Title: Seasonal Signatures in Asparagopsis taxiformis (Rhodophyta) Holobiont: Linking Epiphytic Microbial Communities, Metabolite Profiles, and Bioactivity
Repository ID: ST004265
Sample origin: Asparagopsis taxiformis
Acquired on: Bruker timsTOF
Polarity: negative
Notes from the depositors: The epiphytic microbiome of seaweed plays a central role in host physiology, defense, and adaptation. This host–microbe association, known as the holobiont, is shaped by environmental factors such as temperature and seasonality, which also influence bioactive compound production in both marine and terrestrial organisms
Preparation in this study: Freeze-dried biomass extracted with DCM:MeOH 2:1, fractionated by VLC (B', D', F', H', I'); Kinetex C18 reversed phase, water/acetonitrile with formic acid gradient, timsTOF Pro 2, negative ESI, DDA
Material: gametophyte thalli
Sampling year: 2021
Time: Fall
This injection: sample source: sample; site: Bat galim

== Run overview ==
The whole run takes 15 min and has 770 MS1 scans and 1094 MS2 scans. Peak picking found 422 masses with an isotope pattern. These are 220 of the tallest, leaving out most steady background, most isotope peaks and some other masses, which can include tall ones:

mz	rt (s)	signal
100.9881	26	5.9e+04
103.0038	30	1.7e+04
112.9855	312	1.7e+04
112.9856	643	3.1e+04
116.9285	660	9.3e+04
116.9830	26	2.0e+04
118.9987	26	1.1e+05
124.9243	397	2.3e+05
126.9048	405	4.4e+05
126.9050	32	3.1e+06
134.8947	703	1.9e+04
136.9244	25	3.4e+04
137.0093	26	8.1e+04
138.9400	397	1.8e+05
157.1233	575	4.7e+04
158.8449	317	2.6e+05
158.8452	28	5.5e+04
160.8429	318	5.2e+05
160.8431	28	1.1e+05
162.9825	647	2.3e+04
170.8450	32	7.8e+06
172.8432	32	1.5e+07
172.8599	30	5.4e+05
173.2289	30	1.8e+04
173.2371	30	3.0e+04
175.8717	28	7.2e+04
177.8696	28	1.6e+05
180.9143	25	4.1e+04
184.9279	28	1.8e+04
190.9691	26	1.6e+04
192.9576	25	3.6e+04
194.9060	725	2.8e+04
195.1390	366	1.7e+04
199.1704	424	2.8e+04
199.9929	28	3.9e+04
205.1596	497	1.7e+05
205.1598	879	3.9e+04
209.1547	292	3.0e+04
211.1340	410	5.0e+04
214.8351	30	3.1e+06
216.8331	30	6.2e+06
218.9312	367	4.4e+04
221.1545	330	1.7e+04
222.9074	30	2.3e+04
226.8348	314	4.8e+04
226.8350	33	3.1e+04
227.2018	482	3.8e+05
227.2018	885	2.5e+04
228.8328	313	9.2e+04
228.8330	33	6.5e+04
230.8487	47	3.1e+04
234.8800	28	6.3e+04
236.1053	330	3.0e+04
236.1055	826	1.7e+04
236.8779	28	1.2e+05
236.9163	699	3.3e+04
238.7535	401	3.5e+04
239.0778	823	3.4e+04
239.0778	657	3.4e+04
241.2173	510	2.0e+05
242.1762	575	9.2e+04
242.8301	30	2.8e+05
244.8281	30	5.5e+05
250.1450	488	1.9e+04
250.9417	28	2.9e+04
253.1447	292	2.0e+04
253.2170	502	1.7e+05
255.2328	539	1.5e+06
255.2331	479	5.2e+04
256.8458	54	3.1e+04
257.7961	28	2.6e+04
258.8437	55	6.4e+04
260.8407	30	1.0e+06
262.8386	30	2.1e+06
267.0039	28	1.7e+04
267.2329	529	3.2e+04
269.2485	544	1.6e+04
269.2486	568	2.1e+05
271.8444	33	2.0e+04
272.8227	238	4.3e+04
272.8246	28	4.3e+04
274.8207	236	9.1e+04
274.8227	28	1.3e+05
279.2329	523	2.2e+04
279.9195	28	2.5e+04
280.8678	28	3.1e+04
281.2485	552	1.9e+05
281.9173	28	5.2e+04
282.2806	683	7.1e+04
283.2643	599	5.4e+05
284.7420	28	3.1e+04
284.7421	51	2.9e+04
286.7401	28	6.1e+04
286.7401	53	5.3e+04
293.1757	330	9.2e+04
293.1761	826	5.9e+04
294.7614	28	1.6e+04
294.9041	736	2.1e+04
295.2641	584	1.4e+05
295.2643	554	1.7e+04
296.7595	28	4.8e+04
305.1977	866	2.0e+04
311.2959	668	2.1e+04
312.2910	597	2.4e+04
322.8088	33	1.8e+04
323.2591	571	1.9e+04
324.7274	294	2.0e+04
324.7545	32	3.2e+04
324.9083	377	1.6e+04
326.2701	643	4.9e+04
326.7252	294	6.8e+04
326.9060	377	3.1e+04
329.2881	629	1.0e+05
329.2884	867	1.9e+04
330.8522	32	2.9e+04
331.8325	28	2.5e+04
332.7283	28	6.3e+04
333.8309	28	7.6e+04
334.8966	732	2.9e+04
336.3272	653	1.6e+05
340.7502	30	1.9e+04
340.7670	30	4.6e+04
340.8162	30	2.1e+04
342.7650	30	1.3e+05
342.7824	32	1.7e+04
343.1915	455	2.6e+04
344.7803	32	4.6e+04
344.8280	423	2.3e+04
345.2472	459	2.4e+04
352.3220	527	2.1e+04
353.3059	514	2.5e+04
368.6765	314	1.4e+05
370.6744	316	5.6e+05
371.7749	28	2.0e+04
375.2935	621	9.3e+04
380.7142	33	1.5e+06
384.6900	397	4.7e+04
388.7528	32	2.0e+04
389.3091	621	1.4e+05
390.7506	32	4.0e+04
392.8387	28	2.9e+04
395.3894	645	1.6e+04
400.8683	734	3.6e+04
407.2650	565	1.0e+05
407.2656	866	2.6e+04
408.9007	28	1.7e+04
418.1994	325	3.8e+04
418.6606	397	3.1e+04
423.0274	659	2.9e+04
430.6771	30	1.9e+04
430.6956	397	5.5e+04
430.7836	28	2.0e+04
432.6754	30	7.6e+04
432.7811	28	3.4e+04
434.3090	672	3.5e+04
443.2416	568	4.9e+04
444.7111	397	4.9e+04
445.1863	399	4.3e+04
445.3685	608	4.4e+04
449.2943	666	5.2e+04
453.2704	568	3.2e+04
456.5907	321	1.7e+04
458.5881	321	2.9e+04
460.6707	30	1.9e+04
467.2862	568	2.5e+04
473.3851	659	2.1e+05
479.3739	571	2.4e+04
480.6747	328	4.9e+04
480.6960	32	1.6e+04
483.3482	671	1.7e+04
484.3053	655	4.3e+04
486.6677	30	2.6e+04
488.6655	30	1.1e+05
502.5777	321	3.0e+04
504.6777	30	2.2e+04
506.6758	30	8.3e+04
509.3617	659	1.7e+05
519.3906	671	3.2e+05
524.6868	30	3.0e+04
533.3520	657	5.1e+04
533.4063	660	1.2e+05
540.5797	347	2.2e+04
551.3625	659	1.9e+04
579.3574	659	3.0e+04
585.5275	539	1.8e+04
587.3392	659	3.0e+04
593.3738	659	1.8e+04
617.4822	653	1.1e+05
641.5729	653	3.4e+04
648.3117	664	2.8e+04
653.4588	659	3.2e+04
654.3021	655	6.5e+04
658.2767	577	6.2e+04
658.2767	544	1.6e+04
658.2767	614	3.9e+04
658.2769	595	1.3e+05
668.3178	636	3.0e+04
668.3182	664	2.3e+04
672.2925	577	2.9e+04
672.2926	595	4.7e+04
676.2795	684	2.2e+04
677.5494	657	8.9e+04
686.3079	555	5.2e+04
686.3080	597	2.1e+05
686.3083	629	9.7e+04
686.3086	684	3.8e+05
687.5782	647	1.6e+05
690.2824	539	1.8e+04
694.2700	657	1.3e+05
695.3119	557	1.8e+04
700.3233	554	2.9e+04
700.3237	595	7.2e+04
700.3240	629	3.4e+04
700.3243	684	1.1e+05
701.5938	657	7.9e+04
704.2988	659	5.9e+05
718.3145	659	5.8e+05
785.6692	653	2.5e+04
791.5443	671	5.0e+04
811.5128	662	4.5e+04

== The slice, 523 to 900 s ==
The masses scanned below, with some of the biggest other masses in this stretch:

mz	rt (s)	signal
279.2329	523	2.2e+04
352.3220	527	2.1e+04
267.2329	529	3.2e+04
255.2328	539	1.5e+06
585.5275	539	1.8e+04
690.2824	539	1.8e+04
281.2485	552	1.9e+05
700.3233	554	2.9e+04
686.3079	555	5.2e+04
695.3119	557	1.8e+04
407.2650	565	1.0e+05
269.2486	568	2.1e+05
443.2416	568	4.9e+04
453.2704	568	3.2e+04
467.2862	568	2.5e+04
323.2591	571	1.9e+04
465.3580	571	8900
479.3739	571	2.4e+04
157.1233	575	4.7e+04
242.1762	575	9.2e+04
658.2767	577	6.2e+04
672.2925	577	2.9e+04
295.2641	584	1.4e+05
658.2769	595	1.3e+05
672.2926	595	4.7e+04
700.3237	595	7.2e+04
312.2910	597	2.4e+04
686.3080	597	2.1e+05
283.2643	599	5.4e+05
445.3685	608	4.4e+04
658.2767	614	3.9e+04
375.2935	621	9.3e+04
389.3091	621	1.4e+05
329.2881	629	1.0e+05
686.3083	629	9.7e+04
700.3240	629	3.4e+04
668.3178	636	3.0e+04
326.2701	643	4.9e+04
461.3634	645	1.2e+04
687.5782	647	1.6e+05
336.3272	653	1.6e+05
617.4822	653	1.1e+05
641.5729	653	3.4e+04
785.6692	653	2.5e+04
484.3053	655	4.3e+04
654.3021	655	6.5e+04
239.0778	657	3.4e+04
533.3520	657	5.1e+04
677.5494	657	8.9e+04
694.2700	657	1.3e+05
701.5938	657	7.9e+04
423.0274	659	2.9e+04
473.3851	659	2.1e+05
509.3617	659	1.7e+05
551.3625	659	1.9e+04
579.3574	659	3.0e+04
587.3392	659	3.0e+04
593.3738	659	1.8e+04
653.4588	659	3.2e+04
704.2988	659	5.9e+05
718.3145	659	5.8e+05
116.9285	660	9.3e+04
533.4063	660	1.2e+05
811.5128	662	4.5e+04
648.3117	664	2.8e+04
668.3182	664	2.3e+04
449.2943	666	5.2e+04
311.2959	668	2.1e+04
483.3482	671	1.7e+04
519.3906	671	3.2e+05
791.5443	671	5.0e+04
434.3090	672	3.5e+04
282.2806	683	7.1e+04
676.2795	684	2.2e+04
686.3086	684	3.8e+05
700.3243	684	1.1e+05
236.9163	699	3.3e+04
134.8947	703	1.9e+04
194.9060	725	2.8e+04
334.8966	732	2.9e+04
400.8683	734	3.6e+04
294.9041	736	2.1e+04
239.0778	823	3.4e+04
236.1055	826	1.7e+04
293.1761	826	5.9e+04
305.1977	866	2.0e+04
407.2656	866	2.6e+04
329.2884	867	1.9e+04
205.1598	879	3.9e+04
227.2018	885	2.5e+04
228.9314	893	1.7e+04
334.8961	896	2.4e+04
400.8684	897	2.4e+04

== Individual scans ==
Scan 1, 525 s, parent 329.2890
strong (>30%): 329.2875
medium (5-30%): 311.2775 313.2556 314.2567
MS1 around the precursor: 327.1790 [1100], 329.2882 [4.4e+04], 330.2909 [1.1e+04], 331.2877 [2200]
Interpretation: Best ion formula, uncertain: C20H41OS-. This scan alone may not settle the call.

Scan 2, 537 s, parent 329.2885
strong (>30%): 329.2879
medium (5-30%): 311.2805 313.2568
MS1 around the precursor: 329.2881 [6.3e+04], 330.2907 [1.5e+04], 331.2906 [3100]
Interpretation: Best ion formula, uncertain: C20H41OS-. This scan alone may not settle the call.
Peak assignments: 329.2879 = precursor | 313.2568 = C19H37OS- loss of CH4

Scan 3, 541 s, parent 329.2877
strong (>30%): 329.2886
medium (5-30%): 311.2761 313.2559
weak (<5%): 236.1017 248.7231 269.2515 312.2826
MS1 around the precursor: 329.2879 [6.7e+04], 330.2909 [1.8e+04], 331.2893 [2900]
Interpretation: Best ion formula, uncertain: C20H41OS-. This scan alone may not settle the call.

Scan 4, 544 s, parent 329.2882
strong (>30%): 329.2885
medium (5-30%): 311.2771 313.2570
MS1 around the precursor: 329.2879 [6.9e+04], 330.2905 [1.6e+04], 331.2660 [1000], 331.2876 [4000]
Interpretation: Best ion formula, uncertain: C20H41OS-. This scan alone may not settle the call.
Peak assignments: 329.2885 = precursor | 313.2570 = C19H37OS- loss of CH4 | 311.2771 = C20H39S- loss of H2O

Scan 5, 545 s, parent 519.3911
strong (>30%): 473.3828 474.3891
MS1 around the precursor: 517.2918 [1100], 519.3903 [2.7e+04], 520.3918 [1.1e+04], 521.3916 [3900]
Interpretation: Best ion formula, uncertain: C28H55O8-.

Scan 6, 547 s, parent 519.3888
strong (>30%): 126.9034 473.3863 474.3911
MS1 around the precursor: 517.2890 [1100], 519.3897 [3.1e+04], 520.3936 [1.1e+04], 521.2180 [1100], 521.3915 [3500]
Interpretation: Best ion formula, uncertain: C28H55O8-.
Peak assignments: 473.3863 = C27H53O6- loss of CH2O2

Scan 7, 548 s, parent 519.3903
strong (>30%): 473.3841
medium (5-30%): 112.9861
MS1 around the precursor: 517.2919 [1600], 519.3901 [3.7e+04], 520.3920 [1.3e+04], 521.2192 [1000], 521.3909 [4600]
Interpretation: Best ion formula, uncertain: C28H55O8-.
Peak assignments: 473.3841 = C27H53O6- loss of CH2O2

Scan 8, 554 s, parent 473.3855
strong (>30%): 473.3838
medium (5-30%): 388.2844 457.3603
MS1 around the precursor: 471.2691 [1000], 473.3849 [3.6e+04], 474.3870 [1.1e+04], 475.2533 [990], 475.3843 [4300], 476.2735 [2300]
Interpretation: Best ion formula, uncertain: C27H53O6-. This ion alone may not settle the call.

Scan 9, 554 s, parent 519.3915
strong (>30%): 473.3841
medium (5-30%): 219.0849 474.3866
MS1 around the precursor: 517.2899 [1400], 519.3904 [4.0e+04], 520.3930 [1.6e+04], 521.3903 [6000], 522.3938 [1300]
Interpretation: Composition C28H55O8-; not identified further. This scan alone may not settle the call.
Peak assignments: 473.3841 = C27H53O6- loss of CH2O2

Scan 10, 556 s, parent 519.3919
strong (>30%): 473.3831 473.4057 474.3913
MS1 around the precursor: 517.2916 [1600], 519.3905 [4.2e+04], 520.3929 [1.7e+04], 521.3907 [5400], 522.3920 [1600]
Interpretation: Best ion formula, uncertain: C28H55O8-.
Peak assignments: 473.3831 = C27H53O6- loss of CH2O2

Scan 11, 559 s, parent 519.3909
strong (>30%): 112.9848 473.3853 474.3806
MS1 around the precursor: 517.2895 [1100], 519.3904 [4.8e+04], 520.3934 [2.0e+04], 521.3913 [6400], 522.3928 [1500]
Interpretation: Composition C28H55O8-; not identified further. This scan alone may not settle the call.
Peak assignments: 473.3853 = C27H53O6- loss of CH2O2

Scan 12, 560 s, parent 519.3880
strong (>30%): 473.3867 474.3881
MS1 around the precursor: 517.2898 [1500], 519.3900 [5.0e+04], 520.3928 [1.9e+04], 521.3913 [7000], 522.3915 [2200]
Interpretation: Best ion formula, uncertain: C28H55O8-.
Peak assignments: 473.3867 = C27H53O6- loss of CH2O2

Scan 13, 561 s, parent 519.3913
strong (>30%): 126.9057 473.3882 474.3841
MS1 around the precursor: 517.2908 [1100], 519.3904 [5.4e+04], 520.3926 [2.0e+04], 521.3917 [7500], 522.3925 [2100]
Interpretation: Best ion formula, uncertain: C28H55O8-. This scan alone may not settle the call. Some main peaks are unassigned, so the spectrum may be mixed.

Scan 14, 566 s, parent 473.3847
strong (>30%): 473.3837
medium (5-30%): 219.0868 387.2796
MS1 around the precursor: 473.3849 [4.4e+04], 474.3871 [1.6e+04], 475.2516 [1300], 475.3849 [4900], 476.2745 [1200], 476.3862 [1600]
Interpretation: Best ion formula, uncertain: C27H53O6-. This ion alone may not settle the call.
Peak assignments: 473.3837 = precursor | 219.0868 = C9H15O6-

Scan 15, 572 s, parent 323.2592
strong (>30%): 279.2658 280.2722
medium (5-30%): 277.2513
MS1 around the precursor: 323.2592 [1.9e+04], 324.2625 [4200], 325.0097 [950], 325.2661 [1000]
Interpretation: Composition C20H35O3-; not identified further. This scan alone may not settle the call.

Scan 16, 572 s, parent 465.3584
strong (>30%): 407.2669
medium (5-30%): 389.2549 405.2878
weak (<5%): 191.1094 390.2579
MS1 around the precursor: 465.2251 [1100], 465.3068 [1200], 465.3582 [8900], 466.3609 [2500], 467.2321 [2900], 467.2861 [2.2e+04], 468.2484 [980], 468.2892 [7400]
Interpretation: Composition C28H49O5-; not identified further. This ion alone may not settle the call. Some main peaks are unassigned, so the spectrum may be mixed.

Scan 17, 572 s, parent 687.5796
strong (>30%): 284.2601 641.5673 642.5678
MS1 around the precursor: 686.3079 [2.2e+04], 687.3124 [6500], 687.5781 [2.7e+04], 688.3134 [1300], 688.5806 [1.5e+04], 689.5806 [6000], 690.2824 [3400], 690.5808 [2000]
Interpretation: Reads as inorganic or metal-containing ion.

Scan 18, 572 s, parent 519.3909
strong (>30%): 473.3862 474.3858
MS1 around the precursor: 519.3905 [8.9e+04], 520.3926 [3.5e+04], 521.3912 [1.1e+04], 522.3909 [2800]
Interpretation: Best ion formula, uncertain: C28H55O8-.
Peak assignments: 473.3862 = C27H53O6- loss of CH2O2

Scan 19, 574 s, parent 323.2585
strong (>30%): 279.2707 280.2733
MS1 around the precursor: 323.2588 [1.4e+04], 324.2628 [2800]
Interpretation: Composition C20H35O3-; not identified further. This scan alone may not settle the call.

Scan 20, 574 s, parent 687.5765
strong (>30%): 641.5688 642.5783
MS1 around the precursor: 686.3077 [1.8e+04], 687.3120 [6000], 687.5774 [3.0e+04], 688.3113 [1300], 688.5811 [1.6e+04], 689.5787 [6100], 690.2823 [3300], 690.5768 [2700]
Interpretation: Reads as inorganic or metal-containing ion.

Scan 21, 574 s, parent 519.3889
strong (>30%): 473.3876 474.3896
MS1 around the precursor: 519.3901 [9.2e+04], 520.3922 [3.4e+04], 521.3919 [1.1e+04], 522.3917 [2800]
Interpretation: Composition C28H55O8-; not identified further. This scan alone may not settle the call.

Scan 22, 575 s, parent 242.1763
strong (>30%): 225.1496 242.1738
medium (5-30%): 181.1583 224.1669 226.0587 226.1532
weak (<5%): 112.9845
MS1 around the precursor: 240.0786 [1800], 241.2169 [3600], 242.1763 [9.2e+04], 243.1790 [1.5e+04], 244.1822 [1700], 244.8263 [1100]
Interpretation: Composition C13H24NO3-; not identified further. This scan alone may not settle the call.
Chance of each structure for C13H25NO3 [M-H]-: Val-C8:0, CCCCCCCC(=O)NC(C(=O)O)C(C)C: 0.10 | 2-amino-8-oxotridecanoic acid, CCCCCC(=O)CCCCCC(N)C(=O)O: 0.04 | 2-amino-4-oxotridecanoic acid, CCCCCCCCCC(=O)CC(N)C(=O)O: 0.03 | none of these: 0.83
Peak assignments: 242.1738 = precursor | 225.1496 = C13H21O3- loss of NH3

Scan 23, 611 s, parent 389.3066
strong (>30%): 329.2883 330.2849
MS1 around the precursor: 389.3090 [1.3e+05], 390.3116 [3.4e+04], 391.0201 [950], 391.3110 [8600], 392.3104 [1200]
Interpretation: Composition C25H41O3-; not identified further. This scan alone may not settle the call. Some main peaks are unassigned, so the spectrum may be mixed.

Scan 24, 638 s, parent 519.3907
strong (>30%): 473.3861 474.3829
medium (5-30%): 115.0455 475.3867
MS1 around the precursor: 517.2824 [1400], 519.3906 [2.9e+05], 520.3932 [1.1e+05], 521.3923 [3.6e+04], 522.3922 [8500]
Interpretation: Best ion formula, uncertain: C28H55O8-. This scan alone may not settle the call.
Peak assignments: 473.3861 = C27H53O6- loss of CH2O2

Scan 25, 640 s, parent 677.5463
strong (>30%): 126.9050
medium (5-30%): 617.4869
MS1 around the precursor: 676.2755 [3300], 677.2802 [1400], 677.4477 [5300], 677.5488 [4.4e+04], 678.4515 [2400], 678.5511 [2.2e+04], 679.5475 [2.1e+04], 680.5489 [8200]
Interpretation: Reads as inorganic or metal-containing ion. This scan alone may not settle the call.

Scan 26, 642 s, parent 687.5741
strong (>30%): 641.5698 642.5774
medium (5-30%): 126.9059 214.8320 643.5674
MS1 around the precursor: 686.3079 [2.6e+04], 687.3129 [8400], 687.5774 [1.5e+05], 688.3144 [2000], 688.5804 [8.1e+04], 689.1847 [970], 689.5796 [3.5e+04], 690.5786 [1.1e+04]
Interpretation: Reads as inorganic or metal-containing ion.

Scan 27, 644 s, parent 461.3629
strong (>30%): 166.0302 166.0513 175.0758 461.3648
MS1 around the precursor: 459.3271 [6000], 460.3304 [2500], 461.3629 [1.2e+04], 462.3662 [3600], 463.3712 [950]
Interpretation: Best ion formula, uncertain: C29H49O4-. This scan alone may not settle the call. Some main peaks are unassigned, so the spectrum may be mixed.

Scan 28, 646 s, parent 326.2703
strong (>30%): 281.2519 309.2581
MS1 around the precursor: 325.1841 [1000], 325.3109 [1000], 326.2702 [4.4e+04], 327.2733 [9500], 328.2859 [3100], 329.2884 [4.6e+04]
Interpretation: Composition C19H36NO3-; not identified further. This scan alone may not settle the call. Some main peaks are unassigned, so the spectrum may be mixed.

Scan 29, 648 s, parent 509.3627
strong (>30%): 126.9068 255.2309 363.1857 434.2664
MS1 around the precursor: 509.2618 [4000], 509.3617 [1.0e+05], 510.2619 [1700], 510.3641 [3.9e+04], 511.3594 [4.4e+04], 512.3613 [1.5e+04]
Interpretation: Best ion formula, uncertain: C27H54ClO6-. This ion alone may not settle the call. Some main peaks are unassigned, so the spectrum may be mixed.

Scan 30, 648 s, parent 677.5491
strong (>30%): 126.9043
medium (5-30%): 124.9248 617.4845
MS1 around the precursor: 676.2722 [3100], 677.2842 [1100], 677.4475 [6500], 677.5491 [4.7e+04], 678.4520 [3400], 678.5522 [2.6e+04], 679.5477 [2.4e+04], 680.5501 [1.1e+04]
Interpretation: Reads as inorganic or metal-containing ion. This scan alone may not settle the call.

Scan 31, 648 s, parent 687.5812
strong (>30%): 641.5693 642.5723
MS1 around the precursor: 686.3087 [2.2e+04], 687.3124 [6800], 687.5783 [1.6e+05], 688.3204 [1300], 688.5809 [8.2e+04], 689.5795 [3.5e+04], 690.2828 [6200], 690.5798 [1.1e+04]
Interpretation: Reads as inorganic or metal-containing ion.

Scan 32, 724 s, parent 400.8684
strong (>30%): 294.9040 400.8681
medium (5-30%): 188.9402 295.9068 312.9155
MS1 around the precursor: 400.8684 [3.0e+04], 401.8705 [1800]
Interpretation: Reads as inorganic or metal-containing ion.

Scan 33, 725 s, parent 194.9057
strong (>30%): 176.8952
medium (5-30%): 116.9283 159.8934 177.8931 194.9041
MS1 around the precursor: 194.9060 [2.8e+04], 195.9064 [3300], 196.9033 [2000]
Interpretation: Reads as inorganic or metal-containing ion.

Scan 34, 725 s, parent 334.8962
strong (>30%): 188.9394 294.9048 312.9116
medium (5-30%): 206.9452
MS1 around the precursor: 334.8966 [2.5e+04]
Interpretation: Reads as inorganic or metal-containing ion.

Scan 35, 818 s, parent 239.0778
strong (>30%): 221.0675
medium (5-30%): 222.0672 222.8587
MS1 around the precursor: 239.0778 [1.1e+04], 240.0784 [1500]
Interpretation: Best ion formula, uncertain: C8H15O8-.
Peak assignments: 221.0675 = C8H13O7- loss of H2O

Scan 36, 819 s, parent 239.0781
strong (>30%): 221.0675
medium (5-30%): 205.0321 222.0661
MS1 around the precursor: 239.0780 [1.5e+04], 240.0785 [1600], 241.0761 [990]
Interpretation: Ion C8H15O8-, likely [M-H]- of C8H16O8; structure open. This scan alone may not settle the call.
Peak assignments: 221.0675 = C8H13O7- loss of H2O

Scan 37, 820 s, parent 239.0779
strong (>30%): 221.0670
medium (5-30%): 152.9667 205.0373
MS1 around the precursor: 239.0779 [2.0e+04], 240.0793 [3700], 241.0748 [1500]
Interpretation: Ion C8H15O8-, likely [M-H]- of C8H16O8; structure open. This scan alone may not settle the call.
Chance of each structure for C8H16O8 [M-H]-: 3,4,5,6,7,8-hexahydroxyoctanoic acid, O=C(O)CC(O)C(O)C(O)C(O)C(O)CO: 0.05 | cyclooctane-1,2,3,4,5,6,7,8-octol, OC1C(O)C(O)C(O)C(O)C(O)C(O)C1O: 0.05 | 2,4,5,6,7,8-hexahydroxyoctanoic acid, O=C(O)C(O)CC(O)C(O)C(O)C(O)CO (in silico): 0.03 | none of these: 0.87
Peak assignments: 221.0670 = C8H13O7- loss of H2O

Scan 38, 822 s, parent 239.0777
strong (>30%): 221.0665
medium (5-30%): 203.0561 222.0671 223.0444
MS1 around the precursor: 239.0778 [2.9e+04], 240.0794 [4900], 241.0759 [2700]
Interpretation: Ion C8H15O8-, likely [M-H]- of C8H16O8; structure open. This scan alone may not settle the call.
Chance of each structure for C8H16O8 [M-H]-: 3,4,5,6,7,8-hexahydroxyoctanoic acid, O=C(O)CC(O)C(O)C(O)C(O)C(O)CO: 0.05 | cyclooctane-1,2,3,4,5,6,7,8-octol, OC1C(O)C(O)C(O)C(O)C(O)C(O)C1O: 0.05 | 2,4,5,6,7,8-hexahydroxyoctanoic acid, O=C(O)C(O)CC(O)C(O)C(O)C(O)CO (in silico): 0.03 | none of these: 0.87
Peak assignments: 221.0665 = C8H13O7- loss of H2O | 203.0561 = C8H11O6- loss of 2 H2O

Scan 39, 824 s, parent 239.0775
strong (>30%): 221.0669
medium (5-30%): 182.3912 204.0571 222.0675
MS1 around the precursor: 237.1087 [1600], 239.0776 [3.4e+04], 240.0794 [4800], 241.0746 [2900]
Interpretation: Ion C8H15O8-, likely [M-H]- of C8H16O8; structure open. This scan alone may not settle the call.
Peak assignments: 221.0669 = C8H13O7- loss of H2O

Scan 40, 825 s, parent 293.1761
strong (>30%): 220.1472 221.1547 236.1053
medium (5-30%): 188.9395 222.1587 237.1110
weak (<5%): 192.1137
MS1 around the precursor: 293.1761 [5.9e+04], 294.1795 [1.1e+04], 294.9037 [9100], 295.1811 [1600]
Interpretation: Tentatively CC(C)(C)C1=CC(O)(CCC(=O)O)C=C(C(C)(C)C)C1=O or a related isomer (C17H26O4, [M-H]-).
Chance of each structure for C17H26O4 [M-H]-: CC(C)(C)C1=CC(O)(CCC(=O)O)C=C(C(C)(C)C)C1=O: 0.34 | 2-(3,5-ditert-butyl-4-hydroxyphenoxy)propanoic acid, CC(Oc1cc(C(C)(C)C)c(O)c(C(C)(C)C)c1)C(=O)O: 0.10 | none of these: 0.56
Peak assignments: 236.1053 = C13H16O4-• | 221.1547 = C14H21O2- loss of C3H4O2 | 220.1472 = C14H20O2-•

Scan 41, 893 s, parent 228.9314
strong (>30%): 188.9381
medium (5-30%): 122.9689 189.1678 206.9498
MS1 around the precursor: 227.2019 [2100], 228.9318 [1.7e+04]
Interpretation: Reads as inorganic or metal-containing ion. This scan alone may not settle the call.

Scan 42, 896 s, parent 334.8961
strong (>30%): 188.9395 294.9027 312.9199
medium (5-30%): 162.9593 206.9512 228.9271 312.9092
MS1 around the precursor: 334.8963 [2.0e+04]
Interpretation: Reads as inorganic or metal-containing ion.

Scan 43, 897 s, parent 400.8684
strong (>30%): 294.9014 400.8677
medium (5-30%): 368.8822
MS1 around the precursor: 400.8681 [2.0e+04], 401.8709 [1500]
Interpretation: Reads as inorganic or metal-containing ion. This scan alone may not settle the call.

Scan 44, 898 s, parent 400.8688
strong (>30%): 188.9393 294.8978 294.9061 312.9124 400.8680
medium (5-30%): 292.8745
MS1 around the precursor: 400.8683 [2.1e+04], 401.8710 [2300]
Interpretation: Reads as inorganic or metal-containing ion. This scan alone may not settle the call.

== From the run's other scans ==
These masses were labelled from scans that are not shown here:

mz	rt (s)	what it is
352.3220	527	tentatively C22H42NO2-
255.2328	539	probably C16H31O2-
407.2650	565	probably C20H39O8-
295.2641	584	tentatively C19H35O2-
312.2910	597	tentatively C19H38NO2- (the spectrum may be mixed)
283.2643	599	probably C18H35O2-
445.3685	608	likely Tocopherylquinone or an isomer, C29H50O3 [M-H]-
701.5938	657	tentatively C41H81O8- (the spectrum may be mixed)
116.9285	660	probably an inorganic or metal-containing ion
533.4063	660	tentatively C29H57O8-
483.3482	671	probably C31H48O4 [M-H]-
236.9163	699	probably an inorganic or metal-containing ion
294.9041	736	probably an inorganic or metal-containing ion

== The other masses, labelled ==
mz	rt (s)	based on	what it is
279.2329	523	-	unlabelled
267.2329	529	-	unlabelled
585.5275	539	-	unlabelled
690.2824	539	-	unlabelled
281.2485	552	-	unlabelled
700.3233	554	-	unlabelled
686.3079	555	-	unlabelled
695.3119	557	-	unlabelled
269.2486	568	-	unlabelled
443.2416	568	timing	probably [M+Cl]- of the molecule that gives 407.2650 (C20H40O8)
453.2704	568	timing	probably [M+HCOO]- of the molecule that gives 407.2650 (C20H40O8)
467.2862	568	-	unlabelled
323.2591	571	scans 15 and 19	probably C20H35O3-
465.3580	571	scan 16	probably C28H49O5- (the spectrum may be mixed)
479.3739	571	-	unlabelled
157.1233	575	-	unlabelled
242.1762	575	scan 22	probably C13H24NO3-
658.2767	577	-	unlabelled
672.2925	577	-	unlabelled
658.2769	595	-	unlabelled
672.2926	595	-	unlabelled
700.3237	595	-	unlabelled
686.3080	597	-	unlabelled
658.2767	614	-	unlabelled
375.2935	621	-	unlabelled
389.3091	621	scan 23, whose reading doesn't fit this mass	unlabelled
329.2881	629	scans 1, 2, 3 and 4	tentatively C20H41OS-
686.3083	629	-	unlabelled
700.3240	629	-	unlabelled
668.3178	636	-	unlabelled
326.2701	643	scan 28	probably C19H36NO3- (the spectrum may be mixed)
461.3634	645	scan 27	tentatively C29H49O4- (the spectrum may be mixed)
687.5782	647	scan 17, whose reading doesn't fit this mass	unlabelled
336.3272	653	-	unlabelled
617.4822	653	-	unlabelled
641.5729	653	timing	probably [M-H]- of the molecule that gives 701.5938 (tentatively C39H78O6)
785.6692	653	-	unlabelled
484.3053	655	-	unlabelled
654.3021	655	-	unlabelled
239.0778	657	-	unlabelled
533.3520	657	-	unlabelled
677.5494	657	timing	probably [M+Cl]- of the molecule that gives 701.5938 (tentatively C39H78O6)
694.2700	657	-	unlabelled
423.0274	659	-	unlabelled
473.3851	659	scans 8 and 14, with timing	probably [M-H]- of the molecule that gives 533.4063 (tentatively C27H54O6)
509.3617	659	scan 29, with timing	probably [M+Cl]- of the molecule that gives 533.4063 (tentatively C27H54O6)
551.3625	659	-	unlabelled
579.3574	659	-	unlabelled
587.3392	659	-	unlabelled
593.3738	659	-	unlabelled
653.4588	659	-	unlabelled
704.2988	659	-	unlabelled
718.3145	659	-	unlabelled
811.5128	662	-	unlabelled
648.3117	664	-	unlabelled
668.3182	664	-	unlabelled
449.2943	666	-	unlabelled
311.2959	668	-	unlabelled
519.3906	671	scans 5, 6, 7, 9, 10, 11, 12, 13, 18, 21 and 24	tentatively C28H55O8-
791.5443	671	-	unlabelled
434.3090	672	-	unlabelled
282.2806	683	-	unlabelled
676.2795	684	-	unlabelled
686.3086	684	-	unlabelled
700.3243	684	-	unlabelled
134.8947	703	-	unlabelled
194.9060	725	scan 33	probably an inorganic or metal-containing ion
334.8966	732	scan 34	probably an inorganic or metal-containing ion
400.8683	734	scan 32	probably an inorganic or metal-containing ion
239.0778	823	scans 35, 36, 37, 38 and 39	probably C8H16O8 [M-H]-
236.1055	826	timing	probably an in-source fragment of the molecule that gives 293.1761 (tentatively CC(C)(C)C1=CC(O)(CCC(=O)O)C=C(C(C)(C)C)C1=O or an isomer), usually a lab contaminant
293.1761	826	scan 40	tentatively CC(C)(C)C1=CC(O)(CCC(=O)O)C=C(C(C)(C)C)C1=O or an isomer, C17H26O4 [M-H]-, usually a lab contaminant
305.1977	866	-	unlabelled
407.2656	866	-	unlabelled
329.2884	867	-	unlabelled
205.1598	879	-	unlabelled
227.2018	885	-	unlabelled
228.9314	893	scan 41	probably an inorganic or metal-containing ion
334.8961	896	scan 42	probably an inorganic or metal-containing ion
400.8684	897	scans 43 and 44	probably an inorganic or metal-containing ion

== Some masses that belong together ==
- At 565 s, 3 masses probably come from one molecule, C20H40O8: 407.2650 [M-H]-, 453.2704 [M+HCOO]- and 443.2416 [M+Cl]-.
- At 657 s, 3 masses probably come from one molecule, C39H78O6: 701.5938 [M+CH3COO]-, 641.5729 [M-H]- and 677.5494 [M+Cl]-.
- At 660 s, 3 masses probably come from one molecule, C27H54O6: 533.4063 [M+CH3COO]-, 473.3851 [M-H]- and 509.3617 [M+Cl]-.
- At 826 s, 2 masses probably come from one molecule, tentatively CC(C)(C)C1=CC(O)(CCC(=O)O)C=C(C(C)(C)C)C1=O or an isomer (C17H26O4), usually a lab contaminant: 293.1761 [M-H]- and 236.1055 fragment.